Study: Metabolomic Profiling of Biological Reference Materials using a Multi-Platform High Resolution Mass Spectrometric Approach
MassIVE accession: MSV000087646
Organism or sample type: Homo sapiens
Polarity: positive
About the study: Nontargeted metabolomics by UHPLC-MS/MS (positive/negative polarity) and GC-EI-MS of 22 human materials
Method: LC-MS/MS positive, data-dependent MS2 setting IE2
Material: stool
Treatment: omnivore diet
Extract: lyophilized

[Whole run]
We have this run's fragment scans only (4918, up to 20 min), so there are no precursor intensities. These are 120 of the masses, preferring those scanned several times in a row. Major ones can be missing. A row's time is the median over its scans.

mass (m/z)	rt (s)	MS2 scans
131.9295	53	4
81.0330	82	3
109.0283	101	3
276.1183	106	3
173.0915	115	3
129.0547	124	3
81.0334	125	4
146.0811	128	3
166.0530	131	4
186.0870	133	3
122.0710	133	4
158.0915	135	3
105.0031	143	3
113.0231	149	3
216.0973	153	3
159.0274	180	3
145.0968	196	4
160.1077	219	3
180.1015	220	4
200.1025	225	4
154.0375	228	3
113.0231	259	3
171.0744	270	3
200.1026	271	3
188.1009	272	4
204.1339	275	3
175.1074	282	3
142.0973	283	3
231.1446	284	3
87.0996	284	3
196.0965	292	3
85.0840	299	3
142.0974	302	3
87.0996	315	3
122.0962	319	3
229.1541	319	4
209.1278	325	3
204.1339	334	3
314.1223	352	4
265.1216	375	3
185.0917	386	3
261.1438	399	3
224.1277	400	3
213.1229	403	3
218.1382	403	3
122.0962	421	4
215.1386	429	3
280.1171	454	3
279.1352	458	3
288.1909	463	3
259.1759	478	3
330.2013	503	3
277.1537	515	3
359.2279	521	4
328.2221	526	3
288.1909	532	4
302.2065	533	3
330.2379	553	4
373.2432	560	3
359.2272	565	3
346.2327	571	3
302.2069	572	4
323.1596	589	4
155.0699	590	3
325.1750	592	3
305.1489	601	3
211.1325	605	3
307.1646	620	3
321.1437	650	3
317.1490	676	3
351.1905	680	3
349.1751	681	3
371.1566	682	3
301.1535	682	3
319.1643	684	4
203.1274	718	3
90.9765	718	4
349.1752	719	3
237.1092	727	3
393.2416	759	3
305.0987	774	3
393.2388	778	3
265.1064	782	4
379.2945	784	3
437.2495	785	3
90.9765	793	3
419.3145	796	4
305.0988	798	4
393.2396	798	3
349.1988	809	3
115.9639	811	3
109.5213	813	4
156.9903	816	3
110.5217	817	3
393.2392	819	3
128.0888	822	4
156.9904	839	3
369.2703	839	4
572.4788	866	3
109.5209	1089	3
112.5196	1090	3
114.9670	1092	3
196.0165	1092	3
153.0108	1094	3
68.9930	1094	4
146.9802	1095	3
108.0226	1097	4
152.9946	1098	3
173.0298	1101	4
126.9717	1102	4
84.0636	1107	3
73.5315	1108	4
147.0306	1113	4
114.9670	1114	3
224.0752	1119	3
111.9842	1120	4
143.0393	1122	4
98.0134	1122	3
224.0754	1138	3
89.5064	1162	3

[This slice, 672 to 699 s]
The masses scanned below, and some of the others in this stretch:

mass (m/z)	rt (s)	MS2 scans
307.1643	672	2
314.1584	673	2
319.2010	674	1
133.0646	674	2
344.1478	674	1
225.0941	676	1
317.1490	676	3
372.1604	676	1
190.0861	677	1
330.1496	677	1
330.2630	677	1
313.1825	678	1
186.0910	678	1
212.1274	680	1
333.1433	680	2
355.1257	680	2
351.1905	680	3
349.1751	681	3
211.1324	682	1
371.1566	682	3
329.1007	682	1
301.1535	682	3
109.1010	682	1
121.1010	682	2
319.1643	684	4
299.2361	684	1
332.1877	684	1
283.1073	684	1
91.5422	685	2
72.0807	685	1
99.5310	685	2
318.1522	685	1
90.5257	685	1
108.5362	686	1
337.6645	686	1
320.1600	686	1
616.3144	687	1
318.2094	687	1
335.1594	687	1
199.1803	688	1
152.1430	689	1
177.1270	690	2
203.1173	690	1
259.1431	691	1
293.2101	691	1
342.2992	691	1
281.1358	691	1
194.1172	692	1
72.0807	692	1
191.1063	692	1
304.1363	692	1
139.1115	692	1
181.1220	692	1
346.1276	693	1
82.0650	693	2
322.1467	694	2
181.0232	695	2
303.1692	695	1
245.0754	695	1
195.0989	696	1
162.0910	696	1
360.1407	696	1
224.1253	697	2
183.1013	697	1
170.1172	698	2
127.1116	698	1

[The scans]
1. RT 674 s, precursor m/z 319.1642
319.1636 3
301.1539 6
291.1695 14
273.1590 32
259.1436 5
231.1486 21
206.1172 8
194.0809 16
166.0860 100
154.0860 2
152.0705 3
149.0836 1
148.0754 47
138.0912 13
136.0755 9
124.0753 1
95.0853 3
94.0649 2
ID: Ion C17H23N2O4+, likely [M+H]+ of C17H22N2O4; structure open. Estimated probability 0.92.
Assigned peaks: 319.1636 = precursor; 301.1539 = C17H21N2O3+ (H2O lost); 291.1695 = C16H23N2O3+ (CO lost); 273.1590 = C16H21N2O2+ (CH2O2 lost); 259.1436 = C15H19N2O2+ (C2H4O2 lost); 231.1486 = C14H19N2O+ (C3H4O3 lost); 206.1172 = C12H16NO2+; 194.0809 = C10H12NO3+; 166.0860 = C9H12NO2+; 148.0754 = C9H10NO+; 138.0912 = C8H12NO+; 136.0755 = C8H10NO+

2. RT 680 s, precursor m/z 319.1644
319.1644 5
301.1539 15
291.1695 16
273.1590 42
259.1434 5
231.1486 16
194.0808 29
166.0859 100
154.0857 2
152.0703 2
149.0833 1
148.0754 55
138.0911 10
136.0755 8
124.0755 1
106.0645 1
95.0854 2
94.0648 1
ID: Ion C17H23N2O4+, likely [M+H]+ of C17H22N2O4; structure open. Estimated probability 0.93.
Assigned peaks: 319.1644 = precursor; 301.1539 = C17H21N2O3+ (H2O lost); 291.1695 = C16H23N2O3+ (CO lost); 273.1590 = C16H21N2O2+ (CH2O2 lost); 259.1434 = C15H19N2O2+ (C2H4O2 lost); 231.1486 = C14H19N2O+ (C3H4O3 lost); 194.0808 = C10H12NO3+; 166.0859 = C9H12NO2+; 148.0754 = C9H10NO+; 138.0911 = C8H12NO+; 136.0755 = C8H10NO+

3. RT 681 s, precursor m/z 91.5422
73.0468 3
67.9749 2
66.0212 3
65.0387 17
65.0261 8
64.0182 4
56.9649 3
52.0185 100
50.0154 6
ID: Formula: undetermined. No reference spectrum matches.

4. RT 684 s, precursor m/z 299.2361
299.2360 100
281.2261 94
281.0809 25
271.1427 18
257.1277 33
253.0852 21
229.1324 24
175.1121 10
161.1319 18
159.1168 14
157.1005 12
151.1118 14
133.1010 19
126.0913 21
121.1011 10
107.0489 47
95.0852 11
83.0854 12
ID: Ion C21H31O+, likely [M+H]+ of C21H30O; structure open. Estimated probability 0.70.
Assigned peaks: 299.2360 = precursor; 281.2261 = C21H29+ (H2O lost); 175.1121 = C12H15O+; 161.1319 = C12H17+; 159.1168 = C12H15+; 157.1005 = C12H13+; 151.1118 = C10H15O+; 133.1010 = C10H13+; 121.1011 = C9H13+; 107.0489 = C7H7O+; 95.0852 = C7H11+; 83.0854 = C6H11+
Ranked candidates: CC(=O)C1CCC2C3CC=C4C=CCCC4(C)C3CCC12C as [M+H]+ (0.14); C=CC12CCC(C)=CC1=CCC1C2CCC2(C)C(O)CCC12 as [M+H]+ (0.05); pregnenolone, CC(=O)C1CCC2C3CC=C4CC(O)CCC4(C)C3CCC12C as [M+H-H2O]+ (0.05); not listed (0.76)

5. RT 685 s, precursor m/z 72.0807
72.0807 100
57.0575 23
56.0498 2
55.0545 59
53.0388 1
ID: Ion C4H10N+, likely [M+H]+ of C4H9N; structure open. Estimated probability 0.92.
Assigned peaks: 72.0807 = precursor; 55.0545 = C4H7+ (NH3 lost)
Ranked candidates: Pyrrolidine, C1CCNC1 as [M+H]+ (0.38); 1-amino-2-methylpropan-2-ol, CC(C)(O)CN as [M+H-H2O]+ (0.05); not listed (0.57)

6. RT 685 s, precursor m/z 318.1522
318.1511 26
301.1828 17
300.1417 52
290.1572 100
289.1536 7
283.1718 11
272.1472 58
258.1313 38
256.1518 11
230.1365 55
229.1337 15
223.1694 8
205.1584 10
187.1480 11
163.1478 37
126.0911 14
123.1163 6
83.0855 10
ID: Ion formula C17H21N2O4+; adduct and structure open. What was isolated is the M+1 isotope of that ion.

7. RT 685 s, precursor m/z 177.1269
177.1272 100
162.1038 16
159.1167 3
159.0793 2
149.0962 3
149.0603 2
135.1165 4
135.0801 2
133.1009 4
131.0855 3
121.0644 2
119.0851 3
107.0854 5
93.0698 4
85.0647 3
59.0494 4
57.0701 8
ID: Ion formula C12H17O+; adduct and structure open. Estimated probability 1.00.
Assigned peaks: 177.1272 = precursor; 162.1038 = C11H14O+•; 159.1167 = C12H15+ (H2O lost); 149.0962 = C10H13O+ (C2H4 lost); 135.1165 = C10H15+ (C2H2O lost); 135.0801 = C9H11O+ (C3H6 lost); 133.1009 = C10H13+ (C2H4O lost); 131.0855 = C10H11+ (C2H6O lost); 121.0644 = C8H9O+ (C4H8 lost); 119.0851 = C9H11+ (C3H6O lost); 107.0854 = C8H11+ (C4H6O lost); 93.0698 = C7H9+ (C5H8O lost); 85.0647 = C5H9O+ (C7H8 lost); 59.0494 = C3H7O+; 57.0701 = C4H9+

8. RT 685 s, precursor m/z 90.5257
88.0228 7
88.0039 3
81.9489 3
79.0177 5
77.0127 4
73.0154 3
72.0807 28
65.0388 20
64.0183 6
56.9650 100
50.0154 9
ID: Formula: undetermined. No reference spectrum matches.

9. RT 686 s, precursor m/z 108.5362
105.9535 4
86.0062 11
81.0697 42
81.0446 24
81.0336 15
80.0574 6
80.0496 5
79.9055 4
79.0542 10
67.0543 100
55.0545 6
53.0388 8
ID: Formula: undetermined. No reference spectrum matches.

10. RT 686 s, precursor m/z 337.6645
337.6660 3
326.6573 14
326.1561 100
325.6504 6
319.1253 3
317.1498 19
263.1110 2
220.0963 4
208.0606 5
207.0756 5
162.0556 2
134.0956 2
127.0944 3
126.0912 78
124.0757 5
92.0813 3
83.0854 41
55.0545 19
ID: Low-mass fragments fit 126.0912 C7H12NO+, 83.0854 C6H11+, 55.0545 C4H7+. Formula: undetermined. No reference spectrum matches.

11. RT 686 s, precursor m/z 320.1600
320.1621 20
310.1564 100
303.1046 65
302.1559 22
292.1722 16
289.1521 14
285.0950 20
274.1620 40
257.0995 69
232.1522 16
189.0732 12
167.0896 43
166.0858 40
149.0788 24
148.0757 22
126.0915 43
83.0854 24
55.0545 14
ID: Best ion formula, uncertain: C16H22N3O4+. This spectrum alone may not be enough to confirm it. Some main peaks are unassigned, so the spectrum may be mixed.

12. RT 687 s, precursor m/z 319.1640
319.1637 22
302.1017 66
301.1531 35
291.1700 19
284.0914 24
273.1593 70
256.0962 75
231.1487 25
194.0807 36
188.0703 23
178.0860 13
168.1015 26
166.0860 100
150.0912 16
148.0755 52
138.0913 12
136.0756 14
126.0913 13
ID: Ion C17H23N2O4+, likely [M+H]+ of C17H22N2O4; structure open. Estimated probability 0.78.
Assigned peaks: 319.1637 = precursor; 291.1700 = C16H23N2O3+ (CO lost); 273.1593 = C16H21N2O2+ (CH2O2 lost); 256.0962 = C15H14NO3+; 231.1487 = C14H19N2O+ (C3H4O3 lost); 194.0807 = C10H12NO3+; 188.0703 = C11H10NO2+; 178.0860 = C10H12NO2+; 168.1015 = C9H14NO2+; 166.0860 = C9H12NO2+; 150.0912 = C9H12NO+; 148.0755 = C9H10NO+; 138.0913 = C8H12NO+; 136.0756 = C8H10NO+; 126.0913 = C7H12NO+

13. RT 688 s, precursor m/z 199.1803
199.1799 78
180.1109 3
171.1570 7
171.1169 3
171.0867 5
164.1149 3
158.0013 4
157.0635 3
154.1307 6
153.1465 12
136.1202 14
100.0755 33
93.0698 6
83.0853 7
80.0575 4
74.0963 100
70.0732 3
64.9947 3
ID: Ion C11H23N2O+, likely [M+H]+ of C11H22N2O; structure open. Estimated probability 0.90. Class: Organic carbonic acids and derivatives. This scan alone may not settle the call.
Assigned peaks: 199.1799 = precursor; 100.0755 = C5H10NO+ (C6H13N lost); 93.0698 = C7H9+; 83.0853 = C6H11+; 74.0963 = C4H12N+
Ranked candidates for C11H22N2O [M+H]+: 3-cyclohexyl-1,1-diethylurea, CCN(CC)C(=O)NC1CCCCC1 (0.38); 3-(cyclopentylmethyl)-1,1-diethylurea, CCN(CC)C(=O)NCC1CCCC1 (0.06); not listed (0.56)

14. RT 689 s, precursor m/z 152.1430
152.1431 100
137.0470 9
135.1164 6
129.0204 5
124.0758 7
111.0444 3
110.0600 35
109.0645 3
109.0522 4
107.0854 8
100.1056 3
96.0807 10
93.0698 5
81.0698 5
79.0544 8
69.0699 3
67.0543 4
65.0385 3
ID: Ion formula C10H18N+; adduct and structure open.

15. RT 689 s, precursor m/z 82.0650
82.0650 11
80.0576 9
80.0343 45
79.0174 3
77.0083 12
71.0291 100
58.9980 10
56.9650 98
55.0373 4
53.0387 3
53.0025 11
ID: Ion formula C5H8N+; adduct and structure open. This ion alone may not settle the call. Some main peaks are unassigned, so the spectrum may be mixed.

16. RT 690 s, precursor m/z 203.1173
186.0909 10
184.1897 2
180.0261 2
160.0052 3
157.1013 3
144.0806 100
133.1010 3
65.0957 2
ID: Ion C12H15N2O+, likely [M+H]+ of C12H14N2O; structure open. Estimated probability 0.96.
Assigned peaks: 186.0909 = C12H12NO+ (NH3 lost); 144.0806 = C10H10N+ (C2H5NO lost)
Ranked candidates for C12H14N2O [M+H]+: N-Acetyltryptamine, CC(=O)NCCc1c[nH]c2ccccc12 (0.19); not listed (0.81)

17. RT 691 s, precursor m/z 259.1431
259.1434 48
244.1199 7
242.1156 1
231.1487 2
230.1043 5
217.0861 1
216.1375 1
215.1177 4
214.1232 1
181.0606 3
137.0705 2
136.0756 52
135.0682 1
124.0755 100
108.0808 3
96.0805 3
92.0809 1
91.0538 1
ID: Formula C15H18N2O2 ([M+H]+), rings plus double bonds: 8. No structure assigned.
Assigned peaks: 259.1434 = precursor; 136.0756 = C8H10NO+; 124.0755 = C7H10NO+

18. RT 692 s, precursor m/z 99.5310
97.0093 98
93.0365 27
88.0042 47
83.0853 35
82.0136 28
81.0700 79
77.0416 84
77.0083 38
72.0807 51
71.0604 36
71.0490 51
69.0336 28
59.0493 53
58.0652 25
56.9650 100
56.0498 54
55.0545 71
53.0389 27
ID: Formula: undetermined. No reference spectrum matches.

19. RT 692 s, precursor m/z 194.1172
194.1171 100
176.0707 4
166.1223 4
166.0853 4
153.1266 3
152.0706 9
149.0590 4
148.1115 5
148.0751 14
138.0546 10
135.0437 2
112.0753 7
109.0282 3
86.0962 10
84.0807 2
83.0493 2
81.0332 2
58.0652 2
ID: Best ion formula, uncertain: C11H16NO2+. Estimated probability 0.85.
Assigned peaks: 194.1171 = precursor; 166.1223 = C10H16NO+ (CO lost); 166.0853 = C9H12NO2+ (C2H4 lost); 152.0706 = C8H10NO2+ (C3H6 lost); 149.0590 = C9H9O2+ (C2H7N lost); 148.1115 = C10H14N+ (CH2O2 lost); 148.0751 = C9H10NO+ (C2H6O lost); 138.0546 = C7H8NO2+ (C4H8 lost); 135.0437 = C8H7O2+ (C3H9N lost); 112.0753 = C6H10NO+ (C5H6O lost); 109.0282 = C6H5O2+ (C5H11N lost); 86.0962 = C5H12N+; 84.0807 = C5H10N+; 83.0493 = C5H7O+; 81.0332 = C5H5O+; 58.0652 = C3H8N+
Ranked candidates: O=C(O)CC=CCC(=O)N1CCCCC1 as [M+H-H2O]+ (in silico) (0.12); 2-(furan-2-yl)-1-piperidin-1-ylethanone, O=C(Cc1ccco1)N1CCCCC1 as [M+H]+ (0.03); not listed (0.85)

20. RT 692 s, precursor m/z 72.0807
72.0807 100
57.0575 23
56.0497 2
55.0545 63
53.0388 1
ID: Ion C4H10N+, likely [M+H]+ of C4H9N; structure open. Estimated probability 0.92.
Assigned peaks: 72.0807 = precursor; 55.0545 = C4H7+ (NH3 lost)
Ranked candidates: Pyrrolidine, C1CCNC1 as [M+H]+ (0.38); 1-amino-2-methylpropan-2-ol, CC(C)(O)CN as [M+H-H2O]+ (0.05); not listed (0.57)

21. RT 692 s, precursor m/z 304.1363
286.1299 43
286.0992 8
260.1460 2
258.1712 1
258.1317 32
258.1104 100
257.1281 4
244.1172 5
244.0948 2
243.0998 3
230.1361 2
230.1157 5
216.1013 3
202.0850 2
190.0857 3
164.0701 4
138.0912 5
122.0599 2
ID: Best ion formula, uncertain: C16H19N2O4+. What was isolated is the M+1 isotope of that ion.

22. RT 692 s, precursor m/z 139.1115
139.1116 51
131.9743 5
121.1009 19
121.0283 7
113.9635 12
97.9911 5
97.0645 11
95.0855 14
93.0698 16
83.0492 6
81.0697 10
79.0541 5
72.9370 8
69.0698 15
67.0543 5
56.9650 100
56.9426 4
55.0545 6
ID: Ion formula C9H15O+; adduct and structure open.

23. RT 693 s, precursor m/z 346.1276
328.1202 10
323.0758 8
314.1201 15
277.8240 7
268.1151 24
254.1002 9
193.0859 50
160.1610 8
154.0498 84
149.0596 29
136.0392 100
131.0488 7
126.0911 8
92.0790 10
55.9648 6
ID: Ion C18H20NO6+, likely [M+H]+ of C18H19NO6; structure open. Estimated probability 0.93. Class: Benzene and substituted derivatives.
Assigned peaks: 193.0859 = C11H13O3+; 154.0498 = C7H8NO3+; 149.0596 = C9H9O2+; 136.0392 = C7H6NO2+; 131.0488 = C9H7O+; 126.0911 = C7H12NO+

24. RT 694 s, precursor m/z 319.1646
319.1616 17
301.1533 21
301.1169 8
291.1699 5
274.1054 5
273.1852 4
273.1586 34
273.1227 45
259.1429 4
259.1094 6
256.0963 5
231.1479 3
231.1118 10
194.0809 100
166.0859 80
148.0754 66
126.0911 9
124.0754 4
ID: Ion formula C17H23N2O4+; adduct and structure open. Estimated probability 0.99.
Assigned peaks: 319.1616 = precursor; 301.1533 = C17H21N2O3+ (H2O lost); 291.1699 = C16H23N2O3+ (CO lost); 273.1586 = C16H21N2O2+ (CH2O2 lost); 273.1227 = C15H17N2O3+ (C2H6O lost); 259.1429 = C15H19N2O2+ (C2H4O2 lost); 256.0963 = C15H14NO3+; 231.1118 = C13H15N2O2+ (C4H8O2 lost); 194.0809 = C10H12NO3+; 166.0859 = C9H12NO2+; 148.0754 = C9H10NO+; 126.0911 = C7H12NO+

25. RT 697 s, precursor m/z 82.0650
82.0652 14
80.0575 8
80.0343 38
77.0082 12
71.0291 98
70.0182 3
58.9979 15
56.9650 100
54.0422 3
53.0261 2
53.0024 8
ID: Ion formula C5H8N+; adduct and structure open. This ion alone may not settle the call. Some main peaks are unassigned, so the spectrum may be mixed.

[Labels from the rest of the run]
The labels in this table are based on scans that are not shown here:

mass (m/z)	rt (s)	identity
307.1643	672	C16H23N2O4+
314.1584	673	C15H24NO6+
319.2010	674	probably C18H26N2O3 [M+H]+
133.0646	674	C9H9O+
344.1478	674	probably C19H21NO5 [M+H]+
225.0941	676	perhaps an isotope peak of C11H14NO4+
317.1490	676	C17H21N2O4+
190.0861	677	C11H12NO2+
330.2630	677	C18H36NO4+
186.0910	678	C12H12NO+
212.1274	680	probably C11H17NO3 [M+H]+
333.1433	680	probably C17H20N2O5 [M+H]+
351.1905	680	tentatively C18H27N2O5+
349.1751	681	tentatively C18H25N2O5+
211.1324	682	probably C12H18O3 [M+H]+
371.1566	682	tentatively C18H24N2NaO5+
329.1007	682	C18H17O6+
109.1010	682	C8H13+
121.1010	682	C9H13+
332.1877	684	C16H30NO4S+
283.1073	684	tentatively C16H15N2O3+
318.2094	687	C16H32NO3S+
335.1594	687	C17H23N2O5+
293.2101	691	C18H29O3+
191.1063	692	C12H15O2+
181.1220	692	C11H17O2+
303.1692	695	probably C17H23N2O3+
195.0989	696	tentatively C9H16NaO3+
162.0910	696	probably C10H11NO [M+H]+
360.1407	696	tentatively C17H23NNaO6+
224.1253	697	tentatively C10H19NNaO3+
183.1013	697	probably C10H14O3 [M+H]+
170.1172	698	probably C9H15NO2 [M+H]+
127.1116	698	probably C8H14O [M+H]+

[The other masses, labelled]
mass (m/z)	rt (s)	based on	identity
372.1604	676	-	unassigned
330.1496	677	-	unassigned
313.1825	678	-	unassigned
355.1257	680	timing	probably [M+Na]+ of the molecule that gives 333.1433 (C17H20N2O5)
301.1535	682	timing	probably [M+H-H2O]+ of the molecule that gives 319.1643 (C17H22N2O4)
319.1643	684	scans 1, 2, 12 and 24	probably C17H22N2O4 [M+H]+
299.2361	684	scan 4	probably C21H30O [M+H]+
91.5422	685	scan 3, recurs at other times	unassigned (perhaps background, or a peak's tail)
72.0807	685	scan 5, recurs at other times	probably C4H9N [M+H]+ (perhaps background, or a peak's tail)
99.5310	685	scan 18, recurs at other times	unassigned (perhaps background, or a peak's tail)
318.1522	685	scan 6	perhaps an isotope peak of C17H21N2O4+
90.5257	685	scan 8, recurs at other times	unassigned (perhaps background, or a peak's tail)
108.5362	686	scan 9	unassigned
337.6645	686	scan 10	unassigned
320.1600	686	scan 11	tentatively C16H22N3O4+ (the spectrum may be mixed)
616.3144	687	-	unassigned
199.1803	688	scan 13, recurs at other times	probably C11H22N2O [M+H]+ (perhaps background, or a peak's tail)
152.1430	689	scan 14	probably C10H18N+
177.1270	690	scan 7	C12H17O+
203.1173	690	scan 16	probably C12H14N2O [M+H]+
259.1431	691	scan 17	probably C15H18N2O2 [M+H]+
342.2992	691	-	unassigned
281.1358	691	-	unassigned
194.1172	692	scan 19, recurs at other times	tentatively C11H16NO2+ (perhaps background, or a peak's tail)
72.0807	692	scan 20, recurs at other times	probably C4H9N [M+H]+ (perhaps background, or a peak's tail)
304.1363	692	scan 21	perhaps an isotope peak of C16H19N2O4+
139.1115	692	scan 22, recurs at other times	probably C9H15O+ (perhaps background, or a peak's tail)
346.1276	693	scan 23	probably C18H19NO6 [M+H]+
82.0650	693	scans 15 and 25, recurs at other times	probably C5H8N+ (the spectrum may be mixed) (perhaps background, or a peak's tail)
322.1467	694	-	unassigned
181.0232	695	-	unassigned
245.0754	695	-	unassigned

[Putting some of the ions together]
- At 680 s, 2 masses probably come from one molecule, C17H20N2O5: 333.1433 [M+H]+ and 355.1257 [M+Na]+.
- At 684 s, 2 masses probably come from one molecule, C17H22N2O4: 319.1643 [M+H]+ and 301.1535 [M+H-H2O]+.